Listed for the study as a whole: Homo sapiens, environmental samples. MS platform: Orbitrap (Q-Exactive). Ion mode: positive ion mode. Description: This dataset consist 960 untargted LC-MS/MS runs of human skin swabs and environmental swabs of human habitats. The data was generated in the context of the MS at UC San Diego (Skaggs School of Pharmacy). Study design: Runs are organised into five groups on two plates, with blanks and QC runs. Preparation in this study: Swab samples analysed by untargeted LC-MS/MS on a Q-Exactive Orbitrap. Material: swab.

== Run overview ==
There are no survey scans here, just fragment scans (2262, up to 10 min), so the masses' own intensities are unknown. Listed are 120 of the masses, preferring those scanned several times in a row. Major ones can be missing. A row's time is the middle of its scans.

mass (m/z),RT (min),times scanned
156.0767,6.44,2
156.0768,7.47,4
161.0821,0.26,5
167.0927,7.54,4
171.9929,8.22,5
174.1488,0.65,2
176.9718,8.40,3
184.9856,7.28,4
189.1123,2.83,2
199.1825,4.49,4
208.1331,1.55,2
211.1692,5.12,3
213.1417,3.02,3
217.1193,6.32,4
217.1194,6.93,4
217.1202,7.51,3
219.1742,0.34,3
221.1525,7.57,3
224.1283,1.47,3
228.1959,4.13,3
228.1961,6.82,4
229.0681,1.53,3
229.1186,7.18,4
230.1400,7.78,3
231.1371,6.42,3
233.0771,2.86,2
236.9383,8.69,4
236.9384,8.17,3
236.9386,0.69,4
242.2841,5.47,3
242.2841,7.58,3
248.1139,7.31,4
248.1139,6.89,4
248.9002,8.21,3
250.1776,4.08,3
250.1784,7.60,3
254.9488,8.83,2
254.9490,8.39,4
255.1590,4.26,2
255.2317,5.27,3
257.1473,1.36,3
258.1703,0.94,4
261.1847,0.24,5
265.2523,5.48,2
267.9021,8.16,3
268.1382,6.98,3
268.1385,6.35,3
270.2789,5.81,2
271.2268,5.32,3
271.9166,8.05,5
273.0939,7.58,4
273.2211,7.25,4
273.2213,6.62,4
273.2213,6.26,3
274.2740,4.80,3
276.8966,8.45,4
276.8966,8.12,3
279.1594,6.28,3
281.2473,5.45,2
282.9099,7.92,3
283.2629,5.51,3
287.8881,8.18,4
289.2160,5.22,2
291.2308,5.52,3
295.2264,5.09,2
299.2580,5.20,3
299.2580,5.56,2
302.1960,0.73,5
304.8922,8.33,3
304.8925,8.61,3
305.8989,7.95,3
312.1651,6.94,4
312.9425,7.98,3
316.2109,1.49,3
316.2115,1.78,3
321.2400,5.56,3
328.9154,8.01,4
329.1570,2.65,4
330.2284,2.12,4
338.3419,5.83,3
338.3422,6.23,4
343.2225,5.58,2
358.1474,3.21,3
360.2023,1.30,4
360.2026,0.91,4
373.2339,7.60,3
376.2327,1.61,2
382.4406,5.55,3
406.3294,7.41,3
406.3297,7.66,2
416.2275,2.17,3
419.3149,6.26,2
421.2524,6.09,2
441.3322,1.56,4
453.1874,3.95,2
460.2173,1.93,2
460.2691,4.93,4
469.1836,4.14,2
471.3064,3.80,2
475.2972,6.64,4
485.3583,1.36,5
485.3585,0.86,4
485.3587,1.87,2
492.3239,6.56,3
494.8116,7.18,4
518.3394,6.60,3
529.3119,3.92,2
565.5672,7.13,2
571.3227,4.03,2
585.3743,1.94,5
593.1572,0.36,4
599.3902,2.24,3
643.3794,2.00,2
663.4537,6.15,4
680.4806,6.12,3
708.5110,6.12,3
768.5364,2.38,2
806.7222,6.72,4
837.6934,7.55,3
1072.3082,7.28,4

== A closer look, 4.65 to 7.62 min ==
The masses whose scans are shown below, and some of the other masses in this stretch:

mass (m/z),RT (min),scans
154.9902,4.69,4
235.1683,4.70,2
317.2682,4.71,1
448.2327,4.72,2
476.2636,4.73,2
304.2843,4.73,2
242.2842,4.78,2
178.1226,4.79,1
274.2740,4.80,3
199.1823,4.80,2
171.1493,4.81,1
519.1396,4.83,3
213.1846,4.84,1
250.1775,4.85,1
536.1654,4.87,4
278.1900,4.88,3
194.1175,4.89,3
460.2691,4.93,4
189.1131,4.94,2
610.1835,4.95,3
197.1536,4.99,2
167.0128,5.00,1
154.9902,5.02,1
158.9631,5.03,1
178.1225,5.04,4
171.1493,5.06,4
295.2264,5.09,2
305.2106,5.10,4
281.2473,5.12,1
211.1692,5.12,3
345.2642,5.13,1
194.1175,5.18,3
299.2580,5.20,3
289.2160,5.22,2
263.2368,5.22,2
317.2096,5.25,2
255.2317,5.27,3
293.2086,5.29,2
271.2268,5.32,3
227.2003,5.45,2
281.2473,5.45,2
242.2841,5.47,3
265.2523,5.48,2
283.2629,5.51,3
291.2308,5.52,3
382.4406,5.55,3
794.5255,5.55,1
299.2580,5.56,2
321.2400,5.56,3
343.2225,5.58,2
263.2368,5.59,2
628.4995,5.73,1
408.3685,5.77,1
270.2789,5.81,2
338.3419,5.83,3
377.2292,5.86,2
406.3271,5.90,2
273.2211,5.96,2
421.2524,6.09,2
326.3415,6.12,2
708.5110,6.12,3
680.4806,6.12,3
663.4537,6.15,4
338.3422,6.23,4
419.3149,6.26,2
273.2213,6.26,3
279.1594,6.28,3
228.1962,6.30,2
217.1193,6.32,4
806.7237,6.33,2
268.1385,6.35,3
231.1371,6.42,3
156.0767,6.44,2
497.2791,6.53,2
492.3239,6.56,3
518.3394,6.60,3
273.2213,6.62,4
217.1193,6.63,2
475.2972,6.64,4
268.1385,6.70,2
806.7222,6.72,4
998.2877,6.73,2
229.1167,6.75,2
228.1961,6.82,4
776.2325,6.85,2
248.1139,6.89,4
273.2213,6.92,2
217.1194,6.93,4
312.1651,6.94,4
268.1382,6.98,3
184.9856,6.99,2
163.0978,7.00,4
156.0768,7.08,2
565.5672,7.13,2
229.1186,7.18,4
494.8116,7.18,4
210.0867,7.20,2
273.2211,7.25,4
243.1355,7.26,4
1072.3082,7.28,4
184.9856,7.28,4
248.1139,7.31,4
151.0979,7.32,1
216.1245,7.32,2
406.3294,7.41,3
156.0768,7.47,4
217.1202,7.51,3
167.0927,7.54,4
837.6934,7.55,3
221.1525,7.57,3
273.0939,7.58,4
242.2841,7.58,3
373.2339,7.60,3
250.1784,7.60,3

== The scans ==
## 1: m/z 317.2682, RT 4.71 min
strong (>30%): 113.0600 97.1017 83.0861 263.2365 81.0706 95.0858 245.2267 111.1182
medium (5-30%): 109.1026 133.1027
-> C18H37O4+; most likely C18H36O4 as [M+H]+. No structure assigned. Estimated probability 0.97.
Peak formulas, by exact mass:
- m/z 81.0706 C6H9+
- m/z 83.0861 C6H11+
- m/z 95.0858 C7H11+
- m/z 97.1017 C7H13+
- m/z 113.0600 C6H9O2+
- m/z 245.2267 C18H29+

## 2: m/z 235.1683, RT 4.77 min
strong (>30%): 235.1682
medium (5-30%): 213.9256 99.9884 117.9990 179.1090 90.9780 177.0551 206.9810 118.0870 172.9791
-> Not annotated.

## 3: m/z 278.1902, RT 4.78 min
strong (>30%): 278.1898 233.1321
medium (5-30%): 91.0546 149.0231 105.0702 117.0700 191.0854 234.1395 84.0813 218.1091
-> Ion formula C20H24N+; adduct and structure open. Estimated probability 1.00. Likely class: Dibenzocycloheptenes.
Peak formulas, by exact mass:
- m/z 84.0813 C5H10N+ loss of C15H14
- m/z 91.0546 C7H7+ loss of C13H17N
- m/z 105.0702 C8H9+ loss of C12H15N
- m/z 117.0700 C9H9+ loss of C11H15N
- m/z 191.0854 C15H11+ loss of C5H13N
- m/z 218.1091 C17H14+•
- m/z 278.1898 C20H24N+ (precursor)

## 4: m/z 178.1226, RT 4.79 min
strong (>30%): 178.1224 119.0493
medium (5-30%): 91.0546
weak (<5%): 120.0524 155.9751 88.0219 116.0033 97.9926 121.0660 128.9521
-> Ion formula C11H16NO+; adduct and structure open. Estimated probability 1.00.
Peak formulas, by exact mass:
- m/z 91.0546 C7H7+ loss of C4H9NO
- m/z 119.0493 C8H7O+ loss of C3H9N
- m/z 121.0660 C8H9O+ loss of C3H7N
- m/z 178.1224 C11H16NO+ (precursor)

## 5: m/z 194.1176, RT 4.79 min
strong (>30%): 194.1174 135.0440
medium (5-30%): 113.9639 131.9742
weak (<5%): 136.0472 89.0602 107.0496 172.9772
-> Ion formula C11H16NO2+; adduct and structure open. Estimated probability 0.99.
Peak formulas, by exact mass:
- m/z 107.0496 C7H7O+ loss of C4H9NO
- m/z 135.0440 C8H7O2+ loss of C3H9N
- m/z 194.1174 C11H16NO2+ (precursor)

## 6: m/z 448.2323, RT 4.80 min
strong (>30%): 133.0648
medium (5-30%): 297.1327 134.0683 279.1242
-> C24H34NO7+; most likely C24H30O7 as [M+NH4]+. No structure assigned. Estimated probability 0.91.
Peak formulas, by exact mass:
- m/z 133.0648 C9H9O+
- m/z 279.1242 C15H19O5+ loss of C9H15NO2

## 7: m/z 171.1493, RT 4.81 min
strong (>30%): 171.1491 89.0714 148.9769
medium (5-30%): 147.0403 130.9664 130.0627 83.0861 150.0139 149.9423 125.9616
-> C9H19N2O+; most likely C9H18N2O as [M+H]+. No structure assigned.

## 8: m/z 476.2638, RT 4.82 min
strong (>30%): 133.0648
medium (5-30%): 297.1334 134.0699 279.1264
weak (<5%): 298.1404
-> Tentative composition C26H38NO7+. Estimated probability 0.52.
Peak formulas, by exact mass:
- m/z 133.0648 C9H9O+
- m/z 297.1334 C15H21O6+ loss of C11H17NO

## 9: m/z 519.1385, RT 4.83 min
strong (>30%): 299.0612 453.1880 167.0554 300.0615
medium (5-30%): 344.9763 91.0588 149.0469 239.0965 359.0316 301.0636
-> Reads as siloxane background ion. Estimated probability 0.95.

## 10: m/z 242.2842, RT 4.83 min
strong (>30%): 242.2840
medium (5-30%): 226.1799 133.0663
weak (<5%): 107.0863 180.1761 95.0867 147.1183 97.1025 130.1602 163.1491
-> Ion formula C16H36N+; adduct and structure open. A better scan would help confirm this.

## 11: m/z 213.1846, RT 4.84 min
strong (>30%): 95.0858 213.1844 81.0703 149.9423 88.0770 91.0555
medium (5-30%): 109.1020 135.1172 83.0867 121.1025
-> C13H25O2+; most likely C13H24O2 as [M+H]+. No structure assigned. Estimated probability 0.95.
Peak formulas, by exact mass:
- m/z 81.0703 C6H9+ loss of C7H16O2
- m/z 83.0867 C6H11+ loss of C7H14O2
- m/z 91.0555 C7H7+
- m/z 95.0858 C7H11+ loss of C6H14O2
- m/z 109.1020 C8H13+ loss of C5H12O2
- m/z 135.1172 C10H15+
- m/z 213.1844 C13H25O2+ (precursor)

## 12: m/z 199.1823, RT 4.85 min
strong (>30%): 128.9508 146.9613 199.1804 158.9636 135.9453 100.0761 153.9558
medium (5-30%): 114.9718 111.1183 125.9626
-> Fragments with one fitting formula: 100.0761 C5H10NO+.

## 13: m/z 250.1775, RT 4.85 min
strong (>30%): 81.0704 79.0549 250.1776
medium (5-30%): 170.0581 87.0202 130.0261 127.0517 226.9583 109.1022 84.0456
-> Fragments with one fitting formula: 81.0704 C6H9+.

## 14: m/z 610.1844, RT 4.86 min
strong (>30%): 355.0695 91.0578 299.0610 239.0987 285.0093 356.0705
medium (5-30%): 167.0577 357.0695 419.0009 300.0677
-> Reads as siloxane background ion. Estimated probability 0.95.

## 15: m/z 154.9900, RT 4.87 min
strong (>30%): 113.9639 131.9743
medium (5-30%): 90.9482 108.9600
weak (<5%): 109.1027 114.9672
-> Reads as inorganic or metal-containing ion. Estimated probability 0.80.

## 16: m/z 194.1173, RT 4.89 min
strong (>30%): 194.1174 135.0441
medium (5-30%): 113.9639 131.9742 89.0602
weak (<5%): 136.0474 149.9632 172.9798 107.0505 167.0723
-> Ion formula C11H16NO2+; adduct and structure open. Estimated probability 0.99.
Peak formulas, by exact mass:
- m/z 135.0441 C8H7O2+ loss of C3H9N
- m/z 194.1174 C11H16NO2+ (precursor)

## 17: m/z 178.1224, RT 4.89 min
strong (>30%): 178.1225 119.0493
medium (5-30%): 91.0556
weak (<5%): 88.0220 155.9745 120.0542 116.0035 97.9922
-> Ion formula C11H16NO+; adduct and structure open. Estimated probability 1.00.
Peak formulas, by exact mass:
- m/z 119.0493 C8H7O+ loss of C3H9N
- m/z 178.1225 C11H16NO+ (precursor)

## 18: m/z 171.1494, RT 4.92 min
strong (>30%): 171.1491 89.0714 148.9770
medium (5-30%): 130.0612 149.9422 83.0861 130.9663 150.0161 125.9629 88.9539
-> C9H19N2O+; most likely C9H18N2O as [M+H]+. No structure assigned. Estimated probability 0.93.
Structure candidates for C9H18N2O [M+H]+, most likely first:
- 1-Cyclohexyl-3-ethylurea, CCNC(=O)NC1CCCCC1, p=0.13
- none of these, p=0.87
Peak formulas, by exact mass:
- m/z 83.0861 C6H11+ loss of C3H8N2O
- m/z 89.0714 C3H9N2O+ loss of C6H10
- m/z 171.1491 C9H19N2O+ (precursor)

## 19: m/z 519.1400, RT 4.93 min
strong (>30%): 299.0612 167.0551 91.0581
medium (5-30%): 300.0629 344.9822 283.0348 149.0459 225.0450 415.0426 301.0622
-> Reads as siloxane background ion. Estimated probability 0.95.

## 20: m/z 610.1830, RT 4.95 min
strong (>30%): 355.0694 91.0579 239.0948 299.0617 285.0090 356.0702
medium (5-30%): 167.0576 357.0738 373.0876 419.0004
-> Reads as siloxane background ion. Estimated probability 0.95.

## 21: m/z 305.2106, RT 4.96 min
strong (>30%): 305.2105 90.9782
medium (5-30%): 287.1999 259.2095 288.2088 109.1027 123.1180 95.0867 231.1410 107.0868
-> Ion formula C19H29O3+; adduct and structure open. A better scan would help confirm this.

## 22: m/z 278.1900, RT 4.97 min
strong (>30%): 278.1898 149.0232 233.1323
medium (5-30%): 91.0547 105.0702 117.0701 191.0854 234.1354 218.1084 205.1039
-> Ion formula C20H24N+; adduct and structure open. Estimated probability 1.00.
Peak formulas, by exact mass:
- m/z 91.0547 C7H7+ loss of C13H17N
- m/z 105.0702 C8H9+ loss of C12H15N
- m/z 117.0701 C9H9+ loss of C11H15N
- m/z 191.0854 C15H11+ loss of C5H13N
- m/z 233.1323 C18H17+ loss of C2H7N
- m/z 278.1898 C20H24N+ (precursor)

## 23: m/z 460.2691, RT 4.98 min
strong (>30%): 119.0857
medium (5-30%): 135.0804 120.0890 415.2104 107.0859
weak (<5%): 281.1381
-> Tentative composition C26H38NO6+. A better scan would help confirm this. Estimated probability 0.86.
Peak formulas, by exact mass:
- m/z 107.0859 C8H11+
- m/z 119.0857 C9H11+
- m/z 135.0804 C9H11O+

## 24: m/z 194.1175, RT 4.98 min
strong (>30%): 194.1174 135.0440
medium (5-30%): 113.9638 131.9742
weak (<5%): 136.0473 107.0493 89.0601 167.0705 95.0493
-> Ion formula C11H16NO2+; adduct and structure open. Estimated probability 0.99.
Peak formulas, by exact mass:
- m/z 107.0493 C7H7O+ loss of C4H9NO
- m/z 135.0440 C8H7O2+ loss of C3H9N
- m/z 194.1174 C11H16NO2+ (precursor)

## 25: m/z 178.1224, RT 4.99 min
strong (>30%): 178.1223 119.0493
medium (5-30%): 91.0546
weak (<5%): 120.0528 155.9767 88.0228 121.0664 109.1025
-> Ion formula C11H16NO+; adduct and structure open. Estimated probability 1.00.
Peak formulas, by exact mass:
- m/z 91.0546 C7H7+ loss of C4H9NO
- m/z 119.0493 C8H7O+ loss of C3H9N
- m/z 178.1223 C11H16NO+ (precursor)

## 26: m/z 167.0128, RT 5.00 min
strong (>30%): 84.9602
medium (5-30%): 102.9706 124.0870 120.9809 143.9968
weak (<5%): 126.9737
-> Probably not a sample metabolite as such: calcium adduct ion, CaC5H7N2O2+. Estimated probability 0.89.

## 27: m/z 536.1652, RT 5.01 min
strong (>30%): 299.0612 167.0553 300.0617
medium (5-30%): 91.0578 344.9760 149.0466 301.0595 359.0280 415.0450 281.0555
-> Reads as siloxane background ion. Estimated probability 0.95.

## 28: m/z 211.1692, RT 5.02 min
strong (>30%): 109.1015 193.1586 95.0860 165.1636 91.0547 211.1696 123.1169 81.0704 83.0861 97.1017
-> Ion formula C13H23O2+; adduct and structure open. Estimated probability 1.00.
Peak formulas, by exact mass:
- m/z 81.0704 C6H9+ loss of C7H14O2
- m/z 83.0861 C6H11+ loss of C7H12O2
- m/z 91.0547 C7H7+
- m/z 95.0860 C7H11+ loss of C6H12O2
- m/z 97.1017 C7H13+ loss of C6H10O2
- m/z 109.1015 C8H13+ loss of C5H10O2
- m/z 123.1169 C9H15+ loss of C4H8O2
- m/z 165.1636 C12H21+ loss of CH2O2
- m/z 193.1586 C13H21O+ loss of H2O
- m/z 211.1696 C13H23O2+ (precursor)

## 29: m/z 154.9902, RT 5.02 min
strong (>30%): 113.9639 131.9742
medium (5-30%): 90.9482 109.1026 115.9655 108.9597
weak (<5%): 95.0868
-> Probably not a sample metabolite as such: iron adduct ion, FeC4H7N2O+. Estimated probability 0.92.

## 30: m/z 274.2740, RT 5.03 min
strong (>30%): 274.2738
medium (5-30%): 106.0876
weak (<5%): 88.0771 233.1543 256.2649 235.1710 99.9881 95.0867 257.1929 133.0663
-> Ion formula C16H36NO2+; adduct and structure open.

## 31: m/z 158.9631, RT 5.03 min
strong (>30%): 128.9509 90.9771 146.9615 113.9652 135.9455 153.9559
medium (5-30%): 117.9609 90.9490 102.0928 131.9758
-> Reads as salt cluster ion. Estimated probability 0.80.

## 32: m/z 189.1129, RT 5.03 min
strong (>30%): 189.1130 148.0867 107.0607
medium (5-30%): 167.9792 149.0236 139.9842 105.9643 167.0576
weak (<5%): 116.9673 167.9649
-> Ion formula C10H13N4+; adduct and structure open. A better scan would help confirm this. Estimated probability 0.95.
Peak formulas, by exact mass:
- m/z 107.0607 C6H7N2+ loss of C4H6N2
- m/z 148.0867 C8H10N3+ loss of C2H3N
- m/z 189.1130 C10H13N4+ (precursor)

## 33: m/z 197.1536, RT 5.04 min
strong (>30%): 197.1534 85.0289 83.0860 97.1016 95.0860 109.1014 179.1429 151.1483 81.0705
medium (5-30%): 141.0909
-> Ion formula C12H21O2+; adduct and structure open. Estimated probability 0.98.
Peak formulas, by exact mass:
- m/z 81.0705 C6H9+ loss of C6H12O2
- m/z 83.0860 C6H11+ loss of C6H10O2
- m/z 85.0289 C4H5O2+ loss of C8H16
- m/z 95.0860 C7H11+ loss of C5H10O2
- m/z 97.1016 C7H13+ loss of C5H8O2
- m/z 109.1014 C8H13+ loss of C4H8O2
- m/z 141.0909 C8H13O2+ loss of C4H8
- m/z 151.1483 C11H19+ loss of CH2O2
- m/z 179.1429 C12H19O+ loss of H2O
- m/z 197.1534 C12H21O2+ (precursor)

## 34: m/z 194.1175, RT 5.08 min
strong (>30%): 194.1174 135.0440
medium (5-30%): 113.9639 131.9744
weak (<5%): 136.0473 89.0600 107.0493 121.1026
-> Ion formula C11H16NO2+; adduct and structure open. Estimated probability 0.99.
Peak formulas, by exact mass:
- m/z 107.0493 C7H7O+ loss of C4H9NO
- m/z 135.0440 C8H7O2+ loss of C3H9N
- m/z 194.1174 C11H16NO2+ (precursor)

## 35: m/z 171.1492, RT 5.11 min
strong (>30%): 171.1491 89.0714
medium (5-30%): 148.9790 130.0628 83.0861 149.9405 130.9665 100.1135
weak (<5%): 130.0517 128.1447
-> C9H19N2O+; most likely C9H18N2O as [M+H]+. No structure assigned. Estimated probability 0.93.
Structure candidates for C9H18N2O [M+H]+, most likely first:
- 1-Cyclohexyl-3-ethylurea, CCNC(=O)NC1CCCCC1, p=0.13
- none of these, p=0.87
Peak formulas, by exact mass:
- m/z 83.0861 C6H11+ loss of C3H8N2O
- m/z 89.0714 C3H9N2O+ loss of C6H10
- m/z 128.1447 C8H18N+ loss of HNCO
- m/z 171.1491 C9H19N2O+ (precursor)

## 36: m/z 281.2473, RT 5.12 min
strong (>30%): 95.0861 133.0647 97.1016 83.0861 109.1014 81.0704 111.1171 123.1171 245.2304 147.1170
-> Ion formula C18H33O2+; adduct and structure open. Estimated probability 1.00.
Peak formulas, by exact mass:
- m/z 81.0704 C6H9+
- m/z 83.0861 C6H11+ loss of C12H22O2
- m/z 95.0861 C7H11+ loss of C11H22O2
- m/z 97.1016 C7H13+ loss of C11H20O2
- m/z 109.1014 C8H13+ loss of C10H20O2
- m/z 111.1171 C8H15+ loss of C10H18O2
- m/z 123.1171 C9H15+ loss of C9H18O2
- m/z 147.1170 C11H15+

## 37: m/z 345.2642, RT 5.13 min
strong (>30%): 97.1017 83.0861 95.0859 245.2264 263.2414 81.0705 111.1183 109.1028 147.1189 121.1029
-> C19H37O5+; most likely C19H36O5 as [M+H]+. No structure assigned. Estimated probability 0.95.
Structure candidates for C19H36O5 [M+H]+, most likely first:
- bempedoic acid, CC(C)(CCCCCC(O)CCCCCC(C)(C)C(=O)O)C(=O)O, p=0.48
- none of these, p=0.52
Peak formulas, by exact mass:
- m/z 81.0705 C6H9+
- m/z 83.0861 C6H11+
- m/z 95.0859 C7H11+
- m/z 97.1017 C7H13+
- m/z 245.2264 C18H29+

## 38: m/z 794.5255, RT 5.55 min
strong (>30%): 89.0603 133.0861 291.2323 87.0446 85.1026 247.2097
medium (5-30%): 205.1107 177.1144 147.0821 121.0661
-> Ion formula C40H76NO14+; adduct and structure open. Estimated probability 0.93.
Peak formulas, by exact mass:
- m/z 87.0446 C4H7O2+
- m/z 89.0603 C4H9O2+
- m/z 121.0661 C8H9O+
- m/z 133.0861 C6H13O3+
- m/z 205.1107 C12H15NO2+•
- m/z 291.2323 C19H31O2+

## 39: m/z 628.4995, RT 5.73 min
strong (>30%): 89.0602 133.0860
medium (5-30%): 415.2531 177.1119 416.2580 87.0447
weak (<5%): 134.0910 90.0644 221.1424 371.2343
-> C32H70NO10+; most likely C32H66O10 as [M+NH4]+. No structure assigned. Estimated probability 0.93. Likely class: Organooxygen compounds.
Structure candidates for C32H66O10 [M+NH4]+, most likely first:
- CCCCCCCCCCCCCCOCCOCCOCCOCCOCCOCCOCCOCCOCCO, p=0.50
- none of these, p=0.50
Peak formulas, by exact mass:
- m/z 87.0447 C4H7O2+
- m/z 89.0602 C4H9O2+
- m/z 133.0860 C6H13O3+
- m/z 177.1119 C8H17O4+

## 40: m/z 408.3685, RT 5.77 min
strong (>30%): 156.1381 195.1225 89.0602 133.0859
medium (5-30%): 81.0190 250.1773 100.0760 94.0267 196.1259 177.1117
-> Ion formula C22H50NO5+; adduct and structure open. Estimated probability 0.99.
Peak formulas, by exact mass:
- m/z 156.1381 C9H18NO+
- m/z 195.1225 C8H19O5+

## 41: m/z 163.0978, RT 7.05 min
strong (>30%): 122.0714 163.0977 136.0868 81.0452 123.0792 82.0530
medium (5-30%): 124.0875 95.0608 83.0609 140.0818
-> Ion formula C8H11N4+; adduct and structure open. Estimated probability 1.00.
Peak formulas, by exact mass:
- m/z 81.0452 C4H5N2+ loss of C4H6N2
- m/z 83.0609 C4H7N2+ loss of C4H4N2
- m/z 95.0608 C5H7N2+ loss of C3H4N2
- m/z 122.0714 C6H8N3+ loss of C2H3N
- m/z 123.0792 C6H9N3+•
- m/z 124.0875 C6H10N3+ loss of C2HN
- m/z 136.0868 C7H10N3+ loss of HCN
- m/z 163.0977 C8H11N4+ (precursor)

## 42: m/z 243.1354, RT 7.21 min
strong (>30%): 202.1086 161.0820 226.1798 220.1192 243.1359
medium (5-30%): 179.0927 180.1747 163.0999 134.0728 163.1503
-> Ion formula C12H15N6+; adduct and structure open. Another ion of the same compound would help confirm this. Estimated probability 0.97.
Peak formulas, by exact mass:
- m/z 161.0820 C8H9N4+ loss of C4H6N2
- m/z 202.1086 C10H12N5+ loss of C2H3N
- m/z 243.1359 C12H15N6+ (precursor)

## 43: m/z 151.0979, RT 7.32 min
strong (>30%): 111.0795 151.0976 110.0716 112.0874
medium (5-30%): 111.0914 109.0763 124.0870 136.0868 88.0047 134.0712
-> Ion formula C7H11N4+; adduct and structure open. May be an in-source fragment. Estimated probability 0.99.
Peak formulas, by exact mass:
- m/z 109.0763 C6H9N2+ loss of CH2N2
- m/z 110.0716 C5H8N3+ loss of C2H3N
- m/z 111.0914 C6H11N2+ loss of CN2
- m/z 112.0874 C5H10N3+ loss of C2HN
- m/z 124.0870 C6H10N3+ loss of HCN
- m/z 134.0712 C7H8N3+ loss of NH3
- m/z 151.0976 C7H11N4+ (precursor)

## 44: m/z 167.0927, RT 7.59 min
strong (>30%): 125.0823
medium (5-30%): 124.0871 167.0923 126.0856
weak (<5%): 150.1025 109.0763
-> Ion formula C7H11N4O+; adduct and structure open. Estimated probability 0.98.
Peak formulas, by exact mass:
- m/z 124.0871 C6H10N3+ loss of HNCO
- m/z 125.0823 C5H9N4+ loss of C2H2O
- m/z 167.0923 C7H11N4O+ (precursor)

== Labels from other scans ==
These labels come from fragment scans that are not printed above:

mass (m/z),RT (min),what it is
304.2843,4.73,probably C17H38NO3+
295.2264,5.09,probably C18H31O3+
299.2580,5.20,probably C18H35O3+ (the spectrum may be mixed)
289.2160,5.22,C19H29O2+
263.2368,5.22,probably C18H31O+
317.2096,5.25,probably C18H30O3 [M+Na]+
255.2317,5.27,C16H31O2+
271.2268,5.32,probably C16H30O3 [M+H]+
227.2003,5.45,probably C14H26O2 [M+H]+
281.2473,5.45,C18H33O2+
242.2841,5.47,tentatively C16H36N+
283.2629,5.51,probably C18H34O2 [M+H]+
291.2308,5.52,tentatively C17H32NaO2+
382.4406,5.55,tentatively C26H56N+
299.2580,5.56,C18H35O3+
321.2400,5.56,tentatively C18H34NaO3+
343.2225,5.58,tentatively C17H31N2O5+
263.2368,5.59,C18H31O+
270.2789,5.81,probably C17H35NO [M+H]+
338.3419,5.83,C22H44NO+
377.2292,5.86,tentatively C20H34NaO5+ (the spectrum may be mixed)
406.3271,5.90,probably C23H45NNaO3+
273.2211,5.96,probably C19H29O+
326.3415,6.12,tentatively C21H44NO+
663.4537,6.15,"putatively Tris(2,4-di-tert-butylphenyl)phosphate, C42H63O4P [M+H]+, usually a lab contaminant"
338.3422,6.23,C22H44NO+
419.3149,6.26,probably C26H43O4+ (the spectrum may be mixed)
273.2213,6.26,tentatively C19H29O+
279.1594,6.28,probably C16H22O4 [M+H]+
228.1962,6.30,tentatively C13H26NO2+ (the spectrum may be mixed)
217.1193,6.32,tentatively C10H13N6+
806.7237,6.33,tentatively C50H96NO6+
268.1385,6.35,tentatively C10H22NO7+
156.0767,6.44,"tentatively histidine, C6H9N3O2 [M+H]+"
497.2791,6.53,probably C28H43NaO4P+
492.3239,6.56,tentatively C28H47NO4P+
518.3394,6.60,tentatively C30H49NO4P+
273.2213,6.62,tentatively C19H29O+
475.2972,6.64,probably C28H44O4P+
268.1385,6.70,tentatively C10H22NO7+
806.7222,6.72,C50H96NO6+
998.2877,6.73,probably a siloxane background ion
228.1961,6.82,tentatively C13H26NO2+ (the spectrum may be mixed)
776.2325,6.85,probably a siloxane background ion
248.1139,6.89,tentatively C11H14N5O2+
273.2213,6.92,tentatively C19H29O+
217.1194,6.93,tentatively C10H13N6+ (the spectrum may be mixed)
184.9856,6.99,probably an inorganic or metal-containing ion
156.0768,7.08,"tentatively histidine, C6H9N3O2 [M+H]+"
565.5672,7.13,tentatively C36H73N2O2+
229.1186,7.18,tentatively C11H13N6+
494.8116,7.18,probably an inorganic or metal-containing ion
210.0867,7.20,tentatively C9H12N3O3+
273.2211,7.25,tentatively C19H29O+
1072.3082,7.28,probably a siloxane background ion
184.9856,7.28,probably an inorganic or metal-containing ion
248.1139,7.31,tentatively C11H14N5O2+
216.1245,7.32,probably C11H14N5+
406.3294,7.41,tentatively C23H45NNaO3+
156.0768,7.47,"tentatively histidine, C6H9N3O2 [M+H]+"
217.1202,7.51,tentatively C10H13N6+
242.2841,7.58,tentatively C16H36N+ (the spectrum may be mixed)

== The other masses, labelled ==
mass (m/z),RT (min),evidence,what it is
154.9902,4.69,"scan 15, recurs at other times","probably an inorganic or metal-containing ion (perhaps background, or a peak's tail)"
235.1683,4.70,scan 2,unknown
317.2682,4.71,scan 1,probably C18H36O4 [M+H]+
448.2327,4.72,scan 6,probably C24H30O7 [M+NH4]+
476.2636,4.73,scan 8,tentatively C26H38NO7+
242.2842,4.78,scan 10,probably C16H36N+
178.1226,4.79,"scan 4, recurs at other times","C11H16NO+ (perhaps background, or a peak's tail)"
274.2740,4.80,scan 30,probably C16H36NO2+
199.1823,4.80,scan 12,unknown
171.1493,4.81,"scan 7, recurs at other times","probably C9H18N2O [M+H]+ (perhaps background, or a peak's tail)"
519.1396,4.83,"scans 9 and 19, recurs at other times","probably a siloxane background ion (perhaps background, or a peak's tail)"
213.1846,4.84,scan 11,probably C13H24O2 [M+H]+
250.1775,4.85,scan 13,unknown
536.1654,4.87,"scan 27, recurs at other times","probably a siloxane background ion (perhaps background, or a peak's tail)"
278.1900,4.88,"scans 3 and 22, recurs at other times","C20H24N+ (perhaps background, or a peak's tail)"
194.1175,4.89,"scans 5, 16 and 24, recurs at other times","C11H16NO2+ (perhaps background, or a peak's tail)"
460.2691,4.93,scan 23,tentatively C26H38NO6+
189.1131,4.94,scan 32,probably C10H13N4+
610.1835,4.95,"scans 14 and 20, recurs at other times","probably a siloxane background ion (perhaps background, or a peak's tail)"
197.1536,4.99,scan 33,C12H21O2+
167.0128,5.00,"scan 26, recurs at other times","probably a calcium adduct ion (perhaps background, or a peak's tail)"
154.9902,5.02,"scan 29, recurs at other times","probably an iron adduct ion (perhaps background, or a peak's tail)"
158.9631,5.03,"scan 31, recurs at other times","probably a salt cluster ion (perhaps background, or a peak's tail)"
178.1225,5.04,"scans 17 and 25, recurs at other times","C11H16NO+ (perhaps background, or a peak's tail)"
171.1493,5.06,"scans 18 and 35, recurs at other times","probably C9H18N2O [M+H]+ (perhaps background, or a peak's tail)"
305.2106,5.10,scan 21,probably C19H29O3+
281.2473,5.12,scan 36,C18H33O2+
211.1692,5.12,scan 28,C13H23O2+
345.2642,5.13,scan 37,probably C19H36O5 [M+H]+
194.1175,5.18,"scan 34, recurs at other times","C11H16NO2+ (perhaps background, or a peak's tail)"
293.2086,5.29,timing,probably [M+Na]+ of the molecule that gives 271.2268 (C16H30O3)
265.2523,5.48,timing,probably [M+H-H2O]+ of the molecule that gives 283.2629 (C18H34O2)
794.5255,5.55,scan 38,"C40H76NO14+, in a PEG-type series, so probably a contaminant"
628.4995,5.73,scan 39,"probably C32H66O10 [M+NH4]+, in a PEG-type series, so probably a contaminant"
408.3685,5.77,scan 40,"C22H50NO5+, in a PEG-type series, so probably a contaminant"
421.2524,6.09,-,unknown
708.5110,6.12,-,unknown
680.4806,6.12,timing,"probably [M+NH4]+ of the molecule that gives 663.4537 (putatively Tris(2,4-di-tert-butylphenyl)phosphate), usually a lab contaminant"
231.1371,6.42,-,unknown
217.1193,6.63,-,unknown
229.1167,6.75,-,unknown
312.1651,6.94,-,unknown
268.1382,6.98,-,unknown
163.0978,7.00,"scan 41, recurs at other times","C8H11N4+ (perhaps background, or a peak's tail)"
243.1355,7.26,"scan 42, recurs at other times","probably C12H15N6+ (perhaps background, or a peak's tail)"
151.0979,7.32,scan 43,C7H11N4+
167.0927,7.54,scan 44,C7H11N4O+
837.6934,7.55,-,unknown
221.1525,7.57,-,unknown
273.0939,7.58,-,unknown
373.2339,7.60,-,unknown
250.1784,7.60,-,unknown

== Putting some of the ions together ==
- At 5.32 min, 2 masses probably come from one molecule, C16H30O3: 271.2268 [M+H]+ and 293.2086 [M+Na]+.
- At 5.51 min, 2 masses probably come from one molecule, C18H34O2: 283.2629 [M+H]+ and 265.2523 [M+H-H2O]+.
- At 6.15 min, 2 masses probably come from one molecule, putatively Tris(2,4-di-tert-butylphenyl)phosphate (C42H63O4P), usually a lab contaminant: 663.4537 [M+H]+ and 680.4806 [M+NH4]+.